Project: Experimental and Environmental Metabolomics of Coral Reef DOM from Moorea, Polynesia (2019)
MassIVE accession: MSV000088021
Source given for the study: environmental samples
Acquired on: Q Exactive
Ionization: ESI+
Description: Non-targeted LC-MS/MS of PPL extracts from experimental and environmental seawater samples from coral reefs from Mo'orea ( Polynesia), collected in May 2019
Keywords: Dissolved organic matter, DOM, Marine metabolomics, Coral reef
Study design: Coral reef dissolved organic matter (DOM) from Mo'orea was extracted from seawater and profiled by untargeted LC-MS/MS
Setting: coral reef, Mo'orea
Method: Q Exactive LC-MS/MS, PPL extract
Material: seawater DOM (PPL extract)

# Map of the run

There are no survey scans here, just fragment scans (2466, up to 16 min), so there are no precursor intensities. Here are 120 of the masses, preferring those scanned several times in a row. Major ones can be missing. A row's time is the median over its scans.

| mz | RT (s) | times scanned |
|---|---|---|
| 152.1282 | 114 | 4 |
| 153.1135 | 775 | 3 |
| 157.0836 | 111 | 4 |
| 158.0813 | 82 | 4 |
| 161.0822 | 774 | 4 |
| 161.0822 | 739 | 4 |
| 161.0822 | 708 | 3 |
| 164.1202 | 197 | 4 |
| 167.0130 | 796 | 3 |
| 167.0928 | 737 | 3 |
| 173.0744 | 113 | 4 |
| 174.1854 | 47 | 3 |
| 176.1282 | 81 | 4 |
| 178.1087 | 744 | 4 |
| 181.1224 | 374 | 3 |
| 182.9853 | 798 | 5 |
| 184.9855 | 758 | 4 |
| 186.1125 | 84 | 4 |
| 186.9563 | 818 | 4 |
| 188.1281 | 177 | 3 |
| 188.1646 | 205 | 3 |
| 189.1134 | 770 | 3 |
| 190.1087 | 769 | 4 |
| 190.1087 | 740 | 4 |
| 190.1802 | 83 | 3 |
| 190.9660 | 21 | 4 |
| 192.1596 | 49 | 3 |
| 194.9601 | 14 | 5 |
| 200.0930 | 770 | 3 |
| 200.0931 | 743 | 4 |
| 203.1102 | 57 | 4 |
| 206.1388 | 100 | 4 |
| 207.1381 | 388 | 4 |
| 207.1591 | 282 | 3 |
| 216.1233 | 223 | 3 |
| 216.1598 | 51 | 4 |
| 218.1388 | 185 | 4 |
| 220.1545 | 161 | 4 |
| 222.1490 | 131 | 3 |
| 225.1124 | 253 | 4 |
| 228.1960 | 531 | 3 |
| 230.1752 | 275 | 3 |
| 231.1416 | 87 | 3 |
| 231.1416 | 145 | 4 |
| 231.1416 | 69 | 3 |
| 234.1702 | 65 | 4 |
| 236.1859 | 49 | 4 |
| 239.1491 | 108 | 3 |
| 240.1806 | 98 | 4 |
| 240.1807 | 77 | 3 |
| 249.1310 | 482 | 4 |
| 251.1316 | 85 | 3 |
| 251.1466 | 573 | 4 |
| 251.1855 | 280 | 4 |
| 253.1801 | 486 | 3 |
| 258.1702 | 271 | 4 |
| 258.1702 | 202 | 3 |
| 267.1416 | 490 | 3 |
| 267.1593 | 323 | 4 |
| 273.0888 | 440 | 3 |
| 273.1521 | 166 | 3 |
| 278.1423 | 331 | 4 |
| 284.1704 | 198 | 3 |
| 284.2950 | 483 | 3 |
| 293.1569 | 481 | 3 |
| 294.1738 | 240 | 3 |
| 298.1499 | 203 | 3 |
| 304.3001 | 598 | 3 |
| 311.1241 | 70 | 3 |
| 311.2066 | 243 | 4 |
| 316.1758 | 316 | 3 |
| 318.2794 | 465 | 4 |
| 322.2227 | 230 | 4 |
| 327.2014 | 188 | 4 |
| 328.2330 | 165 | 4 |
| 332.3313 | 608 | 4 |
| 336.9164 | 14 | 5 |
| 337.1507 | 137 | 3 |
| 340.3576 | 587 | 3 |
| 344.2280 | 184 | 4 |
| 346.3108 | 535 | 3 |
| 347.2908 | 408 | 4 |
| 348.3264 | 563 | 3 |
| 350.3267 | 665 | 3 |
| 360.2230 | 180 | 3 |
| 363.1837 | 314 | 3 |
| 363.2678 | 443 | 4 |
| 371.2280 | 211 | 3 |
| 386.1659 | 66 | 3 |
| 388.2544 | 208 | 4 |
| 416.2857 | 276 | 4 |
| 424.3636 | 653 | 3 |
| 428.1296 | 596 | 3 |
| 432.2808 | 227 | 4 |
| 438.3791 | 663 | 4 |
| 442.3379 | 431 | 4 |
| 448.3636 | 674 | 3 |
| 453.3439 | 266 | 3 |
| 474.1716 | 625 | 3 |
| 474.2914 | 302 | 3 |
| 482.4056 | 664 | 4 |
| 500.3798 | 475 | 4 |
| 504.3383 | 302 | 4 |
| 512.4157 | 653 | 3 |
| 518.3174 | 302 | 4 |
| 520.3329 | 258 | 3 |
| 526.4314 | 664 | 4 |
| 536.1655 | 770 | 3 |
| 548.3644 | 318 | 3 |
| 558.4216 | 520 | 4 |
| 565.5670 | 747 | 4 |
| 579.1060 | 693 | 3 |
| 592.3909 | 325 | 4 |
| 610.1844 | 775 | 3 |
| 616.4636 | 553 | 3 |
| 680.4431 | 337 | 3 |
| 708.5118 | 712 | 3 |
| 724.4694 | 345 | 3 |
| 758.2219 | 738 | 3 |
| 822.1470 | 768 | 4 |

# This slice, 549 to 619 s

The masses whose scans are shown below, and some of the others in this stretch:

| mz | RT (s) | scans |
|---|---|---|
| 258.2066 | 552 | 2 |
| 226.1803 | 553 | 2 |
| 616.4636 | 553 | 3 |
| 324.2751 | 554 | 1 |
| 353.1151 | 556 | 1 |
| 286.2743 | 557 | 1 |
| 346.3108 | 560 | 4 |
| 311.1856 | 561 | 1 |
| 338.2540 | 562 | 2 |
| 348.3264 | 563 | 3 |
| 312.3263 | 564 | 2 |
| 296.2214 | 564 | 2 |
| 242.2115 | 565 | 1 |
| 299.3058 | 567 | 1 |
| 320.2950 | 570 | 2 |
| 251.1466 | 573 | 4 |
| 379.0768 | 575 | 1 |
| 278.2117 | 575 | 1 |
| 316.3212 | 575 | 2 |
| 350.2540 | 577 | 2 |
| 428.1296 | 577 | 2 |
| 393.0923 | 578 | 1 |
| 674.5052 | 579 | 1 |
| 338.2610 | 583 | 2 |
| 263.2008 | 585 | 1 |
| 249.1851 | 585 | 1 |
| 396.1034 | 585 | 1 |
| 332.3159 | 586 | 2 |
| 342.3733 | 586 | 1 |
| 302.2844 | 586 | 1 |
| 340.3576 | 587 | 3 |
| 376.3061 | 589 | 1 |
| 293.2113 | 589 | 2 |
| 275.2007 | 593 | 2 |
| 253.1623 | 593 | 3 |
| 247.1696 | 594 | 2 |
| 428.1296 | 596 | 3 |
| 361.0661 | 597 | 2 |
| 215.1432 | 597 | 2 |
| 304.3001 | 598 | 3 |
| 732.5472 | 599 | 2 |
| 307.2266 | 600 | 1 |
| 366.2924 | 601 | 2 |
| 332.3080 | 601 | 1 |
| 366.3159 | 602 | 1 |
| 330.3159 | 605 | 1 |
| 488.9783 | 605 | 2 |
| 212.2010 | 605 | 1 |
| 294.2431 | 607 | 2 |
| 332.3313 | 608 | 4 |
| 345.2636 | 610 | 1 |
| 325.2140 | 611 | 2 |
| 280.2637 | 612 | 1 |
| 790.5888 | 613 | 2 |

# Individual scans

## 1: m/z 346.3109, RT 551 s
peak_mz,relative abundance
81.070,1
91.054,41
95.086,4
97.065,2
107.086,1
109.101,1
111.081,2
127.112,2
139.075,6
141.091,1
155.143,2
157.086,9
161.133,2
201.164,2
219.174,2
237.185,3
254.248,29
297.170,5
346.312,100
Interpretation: Tentatively CC(=O)CCCCCCCCCCCC[N+](C)(C)Cc1ccccc1 or a related isomer (C23H40NO, [M]+).
Peak formulas, by exact mass: 91.054 C7H7+ | 95.086 C7H11+ | 97.065 C6H9O+ | 111.081 C7H11O+ | 127.112 C8H15O+ | 161.133 C12H17+ | 201.164 C15H21+ | 219.174 C15H23O+ | 254.248 C16H32NO+ | 346.312 precursor

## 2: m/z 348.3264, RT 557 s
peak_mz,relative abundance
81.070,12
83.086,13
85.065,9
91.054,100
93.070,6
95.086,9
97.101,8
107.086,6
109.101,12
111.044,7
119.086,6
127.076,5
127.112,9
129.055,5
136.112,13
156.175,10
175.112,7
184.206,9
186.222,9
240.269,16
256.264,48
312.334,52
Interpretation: Low-mass fragments fit 156.175 C10H22N+, 136.112 C9H14N+, 129.055 C6H9O3+, 127.112 C8H15O+, 127.076 C7H11O2+, 119.086 C9H11+, 111.044 C6H7O2+, 109.101 C8H13+, 107.086 C8H11+, 97.101 C7H13+, 95.086 C7H11+, 93.070 C7H9+, 91.054 C7H7+, 85.065 C5H9O+, 83.086 C6H11+, 81.070 C6H9+. Commonly read as 91.054 (benzyl or tropylium), though other structures fit.

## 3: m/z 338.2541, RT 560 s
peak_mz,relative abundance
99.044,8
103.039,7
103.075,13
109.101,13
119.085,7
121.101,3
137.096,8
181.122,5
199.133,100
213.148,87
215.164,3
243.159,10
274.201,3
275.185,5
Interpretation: Likely formula C16H32O6 ([M+NH4]+, ion C16H36NO6+). Some main peaks are unassigned, so the spectrum may be mixed.

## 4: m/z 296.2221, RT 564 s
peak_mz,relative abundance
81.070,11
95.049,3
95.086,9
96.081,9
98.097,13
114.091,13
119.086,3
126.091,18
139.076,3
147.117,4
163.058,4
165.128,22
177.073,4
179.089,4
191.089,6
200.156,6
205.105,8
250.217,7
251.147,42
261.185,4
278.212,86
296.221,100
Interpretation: Composition C17H30NO3+; not identified further. This scan alone may not settle the call.
Peak formulas, by exact mass: 81.070 C6H9+ | 95.086 C7H11+ | 96.081 C6H10N+ | 98.097 C6H12N+ | 114.091 C6H12NO+ | 126.091 C7H12NO+ | 147.117 C11H15+ | 165.128 C11H17O+ | 250.217 C16H28NO+ | 261.185 C17H25O2+ | 278.212 C17H28NO2+ | 296.221 precursor

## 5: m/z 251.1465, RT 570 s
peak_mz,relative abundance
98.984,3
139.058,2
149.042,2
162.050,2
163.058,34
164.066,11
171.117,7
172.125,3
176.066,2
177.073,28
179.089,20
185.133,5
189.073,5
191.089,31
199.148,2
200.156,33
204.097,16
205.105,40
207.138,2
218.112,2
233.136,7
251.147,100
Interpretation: Tentative composition C15H23OS+.
Peak formulas, by exact mass: 139.058 C8H11S+ | 149.042 C9H9S+ | 163.058 C10H11S+ | 164.066 C10H12S+• | 171.117 C13H15+ | 177.073 C11H13S+ | 179.089 C11H15S+ | 185.133 C14H17+ | 189.073 C12H13S+ | 191.089 C12H15S+ | 199.148 C15H19+ | 200.156 C15H20+• | 204.097 C13H16S+• | 205.105 C13H17S+ | 233.136 C15H21S+ | 251.147 precursor

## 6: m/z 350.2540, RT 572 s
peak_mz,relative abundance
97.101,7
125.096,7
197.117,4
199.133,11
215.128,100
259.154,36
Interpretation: Composition C17H36NO6+; not identified further. Some main peaks are unassigned, so the spectrum may be mixed.

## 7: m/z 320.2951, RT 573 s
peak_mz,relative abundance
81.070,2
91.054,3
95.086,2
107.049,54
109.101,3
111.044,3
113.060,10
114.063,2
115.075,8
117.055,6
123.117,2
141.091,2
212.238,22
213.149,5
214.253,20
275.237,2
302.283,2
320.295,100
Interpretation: Tentative composition C21H38NO+.
Peak formulas, by exact mass: 81.070 C6H9+ | 91.054 C7H7+ | 107.049 C7H7O+ | 109.101 C8H13+ | 212.238 C14H30N+ | 214.253 C14H32N+ | 320.295 precursor

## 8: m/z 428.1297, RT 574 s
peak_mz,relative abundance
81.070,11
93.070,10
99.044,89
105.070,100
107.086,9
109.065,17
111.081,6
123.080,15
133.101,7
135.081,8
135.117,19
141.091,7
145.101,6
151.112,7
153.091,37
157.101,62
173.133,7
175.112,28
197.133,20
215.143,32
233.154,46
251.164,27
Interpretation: Low-mass fragments fit 173.133 C13H17+, 157.101 C12H13+, 153.091 C9H13O2+, 151.112 C10H15O+, 145.101 C11H13+, 141.091 C8H13O2+, 135.117 C10H15+, 135.081 C9H11O+, 133.101 C10H13+, 123.080 C8H11O+, 111.081 C7H11O+, 109.065 C7H9O+, 107.086 C8H11+, 105.070 C8H9+, 99.044 C5H7O2+, 93.070 C7H9+, 81.070 C6H9+. Candidate ion formulas, none certain: C17H22N3O10+, score 0.40.

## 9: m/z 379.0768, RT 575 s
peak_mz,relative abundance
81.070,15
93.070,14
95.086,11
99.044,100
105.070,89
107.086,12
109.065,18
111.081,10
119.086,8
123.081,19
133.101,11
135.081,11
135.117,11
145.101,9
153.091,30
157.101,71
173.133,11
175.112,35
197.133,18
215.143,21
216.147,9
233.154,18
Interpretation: Low-mass fragments fit 173.133 C13H17+, 157.101 C12H13+, 153.091 C9H13O2+, 145.101 C11H13+, 135.117 C10H15+, 135.081 C9H11O+, 133.101 C10H13+, 123.081 C8H11O+, 119.086 C9H11+, 111.081 C7H11O+, 109.065 C7H9O+, 107.086 C8H11+, 105.070 C8H9+, 99.044 C5H7O2+, 95.086 C7H11+, 93.070 C7H9+, 81.070 C6H9+. Candidate ion formulas, none certain: C19H20ClO4S+, score 0.12.

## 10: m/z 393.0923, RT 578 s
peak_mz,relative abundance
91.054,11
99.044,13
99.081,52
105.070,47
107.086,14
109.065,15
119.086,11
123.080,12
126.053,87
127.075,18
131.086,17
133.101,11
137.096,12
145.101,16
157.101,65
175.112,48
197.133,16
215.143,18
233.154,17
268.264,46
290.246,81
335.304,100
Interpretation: Low-mass fragments fit 157.101 C12H13+, 145.101 C11H13+, 137.096 C9H13O+, 133.101 C10H13+, 131.086 C10H11+, 127.075 C7H11O2+, 123.080 C8H11O+, 119.086 C9H11+, 109.065 C7H9O+, 107.086 C8H11+, 105.070 C8H9+, 99.081 C6H11O+, 99.044 C5H7O2+, 91.054 C7H7+.

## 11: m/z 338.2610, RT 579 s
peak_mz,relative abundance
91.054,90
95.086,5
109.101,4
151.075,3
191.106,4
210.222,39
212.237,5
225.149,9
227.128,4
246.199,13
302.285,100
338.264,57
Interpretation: Mass differences fit HCl to 302.285. Low-mass fragments fit 95.086 C7H11+, 91.054 C7H7+. Commonly read as 91.054 (benzyl or tropylium), though other structures fit. Candidate ion formulas, none certain: C21H37ClN+, score 0.16.

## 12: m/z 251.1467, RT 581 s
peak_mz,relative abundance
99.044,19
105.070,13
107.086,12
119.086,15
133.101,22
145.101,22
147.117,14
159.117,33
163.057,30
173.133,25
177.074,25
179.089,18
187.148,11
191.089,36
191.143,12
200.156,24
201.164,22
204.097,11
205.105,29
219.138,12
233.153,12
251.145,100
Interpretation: Tentative composition C15H23OS+.
Peak formulas, by exact mass: 105.070 C8H9+ | 107.086 C8H11+ | 119.086 C9H11+ | 133.101 C10H13+ | 145.101 C11H13+ | 147.117 C11H15+ | 159.117 C12H15+ | 163.057 C10H11S+ | 173.133 C13H17+ | 177.074 C11H13S+ | 179.089 C11H15S+ | 187.148 C14H19+ | 191.089 C12H15S+ | 191.143 C13H19O+ | 200.156 C15H20+• | 201.164 C15H21+ | 204.097 C13H16S+• | 205.105 C13H17S+ | 251.145 precursor

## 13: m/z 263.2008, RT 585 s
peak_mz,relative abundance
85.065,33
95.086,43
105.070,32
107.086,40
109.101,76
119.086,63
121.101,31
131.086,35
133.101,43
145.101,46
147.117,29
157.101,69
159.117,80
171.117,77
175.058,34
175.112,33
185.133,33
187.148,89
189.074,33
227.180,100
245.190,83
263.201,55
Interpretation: Composition C17H27O2+; not identified further.
Peak formulas, by exact mass: 85.065 C5H9O+ | 95.086 C7H11+ | 105.070 C8H9+ | 107.086 C8H11+ | 109.101 C8H13+ | 119.086 C9H11+ | 121.101 C9H13+ | 131.086 C10H11+ | 133.101 C10H13+ | 145.101 C11H13+ | 147.117 C11H15+ | 159.117 C12H15+ | 175.112 C12H15O+ | 185.133 C14H17+ | 187.148 C14H19+ | 227.180 C17H23+ | 245.190 C17H25O+ | 263.201 precursor

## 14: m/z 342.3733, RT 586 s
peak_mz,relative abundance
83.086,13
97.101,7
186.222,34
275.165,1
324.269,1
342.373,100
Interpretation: Composition C22H48NO+; not identified further.
Candidates for C22H48NO [M]+, with the chance of each: CCCCCCCCCC[N+](C)(C)CCCCCCCCCCO (in silico) 13% | decyl-(2-hydroxydecyl)-dimethylazanium, CCCCCCCCCC[N+](C)(C)CC(O)CCCCCCCC 8% | none of these 79%
Peak formulas, by exact mass: 83.086 C6H11+ | 97.101 C7H13+ | 186.222 C12H28N+ | 342.373 precursor

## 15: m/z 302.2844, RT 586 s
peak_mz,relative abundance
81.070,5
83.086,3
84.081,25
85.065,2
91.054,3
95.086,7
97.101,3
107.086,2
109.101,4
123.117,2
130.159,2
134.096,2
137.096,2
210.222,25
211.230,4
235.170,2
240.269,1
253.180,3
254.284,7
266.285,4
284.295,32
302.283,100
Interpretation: Likely formula C21H36N ([M]+, ion C21H36N+).
Peak formulas, by exact mass: 81.070 C6H9+ | 83.086 C6H11+ | 84.081 C5H10N+ | 91.054 C7H7+ | 95.086 C7H11+ | 97.101 C7H13+ | 107.086 C8H11+ | 109.101 C8H13+ | 123.117 C9H15+ | 130.159 C8H20N+ | 134.096 C9H12N+ | 210.222 C14H28N+ | 302.283 precursor

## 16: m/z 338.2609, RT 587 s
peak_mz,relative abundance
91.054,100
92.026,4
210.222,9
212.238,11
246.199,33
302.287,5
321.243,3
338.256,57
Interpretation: Composition C21H37ClN+; not identified further. Likely class: Benzene and substituted derivatives.
Peak formulas, by exact mass: 91.054 C7H7+ | 210.222 C14H28N+ | 212.238 C14H30N+ | 246.199 C14H29ClN+

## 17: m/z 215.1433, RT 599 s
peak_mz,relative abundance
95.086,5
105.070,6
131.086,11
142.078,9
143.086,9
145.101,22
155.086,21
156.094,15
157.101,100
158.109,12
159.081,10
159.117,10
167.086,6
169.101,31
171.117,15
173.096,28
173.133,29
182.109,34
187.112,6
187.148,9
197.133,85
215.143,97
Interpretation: Composition C15H19O+; not identified further. Likely class: Prenol lipids.
Peak formulas, by exact mass: 95.086 C7H11+ | 105.070 C8H9+ | 131.086 C10H11+ | 143.086 C11H11+ | 145.101 C11H13+ | 155.086 C12H11+ | 156.094 C12H12+• | 157.101 C12H13+ | 158.109 C12H14+• | 159.081 C11H11O+ | 159.117 C12H15+ | 167.086 C13H11+ | 169.101 C13H13+ | 171.117 C13H15+ | 173.096 C12H13O+ | 173.133 C13H17+ | 182.109 C14H14+• | 187.112 C13H15O+ | 187.148 C14H19+ | 197.133 C15H17+ | 215.143 precursor

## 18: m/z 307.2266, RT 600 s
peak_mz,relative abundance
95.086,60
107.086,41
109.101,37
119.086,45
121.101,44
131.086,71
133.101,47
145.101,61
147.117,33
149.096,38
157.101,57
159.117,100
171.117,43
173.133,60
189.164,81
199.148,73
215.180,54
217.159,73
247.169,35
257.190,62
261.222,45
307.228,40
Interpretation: Composition C19H31O3+; not identified further.
Peak formulas, by exact mass: 95.086 C7H11+ | 107.086 C8H11+ | 109.101 C8H13+ | 119.086 C9H11+ | 121.101 C9H13+ | 131.086 C10H11+ | 133.101 C10H13+ | 145.101 C11H13+ | 147.117 C11H15+ | 149.096 C10H13O+ | 157.101 C12H13+ | 159.117 C12H15+ | 173.133 C13H17+ | 189.164 C14H21+ | 215.180 C16H23+ | 217.159 C15H21O+ | 247.169 C16H23O2+ | 257.190 C18H25O+ | 261.222 C18H29O+ | 307.228 precursor

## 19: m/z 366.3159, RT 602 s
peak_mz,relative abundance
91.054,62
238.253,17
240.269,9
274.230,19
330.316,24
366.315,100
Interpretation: Composition C26H40N+; not identified further.
Peak formulas, by exact mass: 91.054 C7H7+ | 238.253 C16H32N+ | 240.269 C16H34N+ | 366.315 precursor

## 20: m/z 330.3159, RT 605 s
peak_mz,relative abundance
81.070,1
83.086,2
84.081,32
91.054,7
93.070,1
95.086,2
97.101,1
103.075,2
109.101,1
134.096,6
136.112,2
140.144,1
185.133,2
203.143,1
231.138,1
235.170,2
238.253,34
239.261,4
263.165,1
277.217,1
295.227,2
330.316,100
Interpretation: Likely formula C23H40N ([M]+, ion C23H40N+). Likely class: Benzene and substituted derivatives.
Candidates for C23H40N [M]+, with the chance of each: benzyl-dimethyl-tetradec-1-enylazanium, CCCCCCCCCCCCC=C[N+](C)(C)Cc1ccccc1 50% | benzyl-dimethyl-tetradec-1-en-3-ylazanium, C=CC(CCCCCCCCCCC)[N+](C)(C)Cc1ccccc1 7% | none of these 43%
Peak formulas, by exact mass: 81.070 C6H9+ | 83.086 C6H11+ | 84.081 C5H10N+ | 91.054 C7H7+ | 93.070 C7H9+ | 95.086 C7H11+ | 97.101 C7H13+ | 134.096 C9H12N+ | 136.112 C9H14N+ | 140.144 C9H18N+ | 238.253 C16H32N+ | 330.316 precursor

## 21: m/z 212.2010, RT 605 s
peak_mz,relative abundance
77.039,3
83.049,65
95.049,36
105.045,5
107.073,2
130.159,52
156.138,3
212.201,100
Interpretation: Likely formula C13H25NO ([M+H]+, ion C13H26NO+).
Candidates for C13H25NO [M+H]+, with the chance of each: CCCCCCCCNC(=O)C=C(C)C (in silico) 11% | N,N-dibutyl-3-methylbut-2-enamide, CCCCN(CCCC)C(=O)C=C(C)C 9% | none of these 80%
Peak formulas, by exact mass: 77.039 C6H5+ | 83.049 C5H7O+ | 95.049 C6H7O+ | 130.159 C8H20N+ | 156.138 C9H18NO+ | 212.201 precursor

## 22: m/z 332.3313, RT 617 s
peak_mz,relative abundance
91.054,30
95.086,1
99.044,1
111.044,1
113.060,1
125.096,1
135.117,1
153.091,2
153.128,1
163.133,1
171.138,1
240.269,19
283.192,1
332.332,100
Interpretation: [M]+ of C23H42N: Benzyl-dimethyl-tetradecylammonium, CCCCCCCCCCCCCC[N+](C)(C)Cc1ccccc1, or an isomer much like it.
Peak formulas, by exact mass: 91.054 C7H7+ | 95.086 C7H11+ | 240.269 C16H34N+ | 332.332 precursor

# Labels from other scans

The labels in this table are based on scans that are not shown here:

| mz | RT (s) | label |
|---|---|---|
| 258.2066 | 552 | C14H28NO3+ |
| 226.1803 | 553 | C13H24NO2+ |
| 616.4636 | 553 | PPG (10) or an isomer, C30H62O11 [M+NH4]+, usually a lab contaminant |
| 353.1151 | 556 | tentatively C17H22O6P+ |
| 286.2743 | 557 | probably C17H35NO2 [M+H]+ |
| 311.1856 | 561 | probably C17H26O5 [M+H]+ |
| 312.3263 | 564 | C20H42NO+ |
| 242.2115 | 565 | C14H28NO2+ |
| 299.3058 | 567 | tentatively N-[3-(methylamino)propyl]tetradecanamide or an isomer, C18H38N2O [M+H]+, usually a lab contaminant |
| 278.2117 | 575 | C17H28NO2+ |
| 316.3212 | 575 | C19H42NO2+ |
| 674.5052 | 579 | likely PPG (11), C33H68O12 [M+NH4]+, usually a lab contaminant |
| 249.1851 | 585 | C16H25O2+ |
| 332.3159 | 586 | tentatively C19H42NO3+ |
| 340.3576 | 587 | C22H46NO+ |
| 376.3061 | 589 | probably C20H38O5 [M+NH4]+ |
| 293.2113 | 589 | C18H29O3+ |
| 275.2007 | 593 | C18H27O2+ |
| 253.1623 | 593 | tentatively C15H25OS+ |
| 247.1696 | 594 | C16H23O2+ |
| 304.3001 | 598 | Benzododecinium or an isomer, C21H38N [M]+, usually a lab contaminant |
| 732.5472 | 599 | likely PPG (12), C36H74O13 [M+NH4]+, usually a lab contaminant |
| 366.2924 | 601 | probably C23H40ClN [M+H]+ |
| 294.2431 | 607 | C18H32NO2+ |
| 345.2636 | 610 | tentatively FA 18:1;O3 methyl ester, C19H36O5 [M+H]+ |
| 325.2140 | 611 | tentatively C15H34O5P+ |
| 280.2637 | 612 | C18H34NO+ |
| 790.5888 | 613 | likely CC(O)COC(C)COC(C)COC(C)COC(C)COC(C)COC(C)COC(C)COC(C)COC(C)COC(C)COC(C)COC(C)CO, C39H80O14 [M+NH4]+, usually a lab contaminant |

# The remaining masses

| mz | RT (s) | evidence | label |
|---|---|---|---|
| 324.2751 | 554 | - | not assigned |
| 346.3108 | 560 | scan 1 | tentatively CC(=O)CCCCCCCCCCCC[N+](C)(C)Cc1ccccc1 or an isomer, C23H40NO [M]+, usually a lab contaminant |
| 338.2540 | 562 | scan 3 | probably C16H32O6 [M+NH4]+ (the spectrum may be mixed) |
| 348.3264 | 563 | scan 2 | not assigned |
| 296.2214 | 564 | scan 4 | probably C17H30NO3+ |
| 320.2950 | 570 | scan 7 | tentatively C21H38NO+ |
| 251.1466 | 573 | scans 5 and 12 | tentatively C15H23OS+ |
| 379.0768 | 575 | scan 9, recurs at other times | not assigned (perhaps background, or a peak's tail) |
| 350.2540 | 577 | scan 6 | probably C17H36NO6+ (the spectrum may be mixed) |
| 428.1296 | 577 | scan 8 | not assigned |
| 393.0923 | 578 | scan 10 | not assigned |
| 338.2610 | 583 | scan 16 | C21H37ClN+ |
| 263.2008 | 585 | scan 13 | C17H27O2+ |
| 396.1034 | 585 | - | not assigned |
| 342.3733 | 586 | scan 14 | C22H48NO+ |
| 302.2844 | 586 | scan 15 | probably C21H36N [M]+ |
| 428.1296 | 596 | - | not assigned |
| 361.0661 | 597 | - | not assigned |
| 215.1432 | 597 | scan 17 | C15H19O+ |
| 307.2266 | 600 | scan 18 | C19H31O3+ |
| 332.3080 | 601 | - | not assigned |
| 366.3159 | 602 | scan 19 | C26H40N+ |
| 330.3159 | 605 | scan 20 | probably C23H40N [M]+ |
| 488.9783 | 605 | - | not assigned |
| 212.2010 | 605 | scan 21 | probably C13H25NO [M+H]+ |
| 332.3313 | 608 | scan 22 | Benzyl-dimethyl-tetradecylammonium or an isomer, C23H42N [M]+, usually a lab contaminant |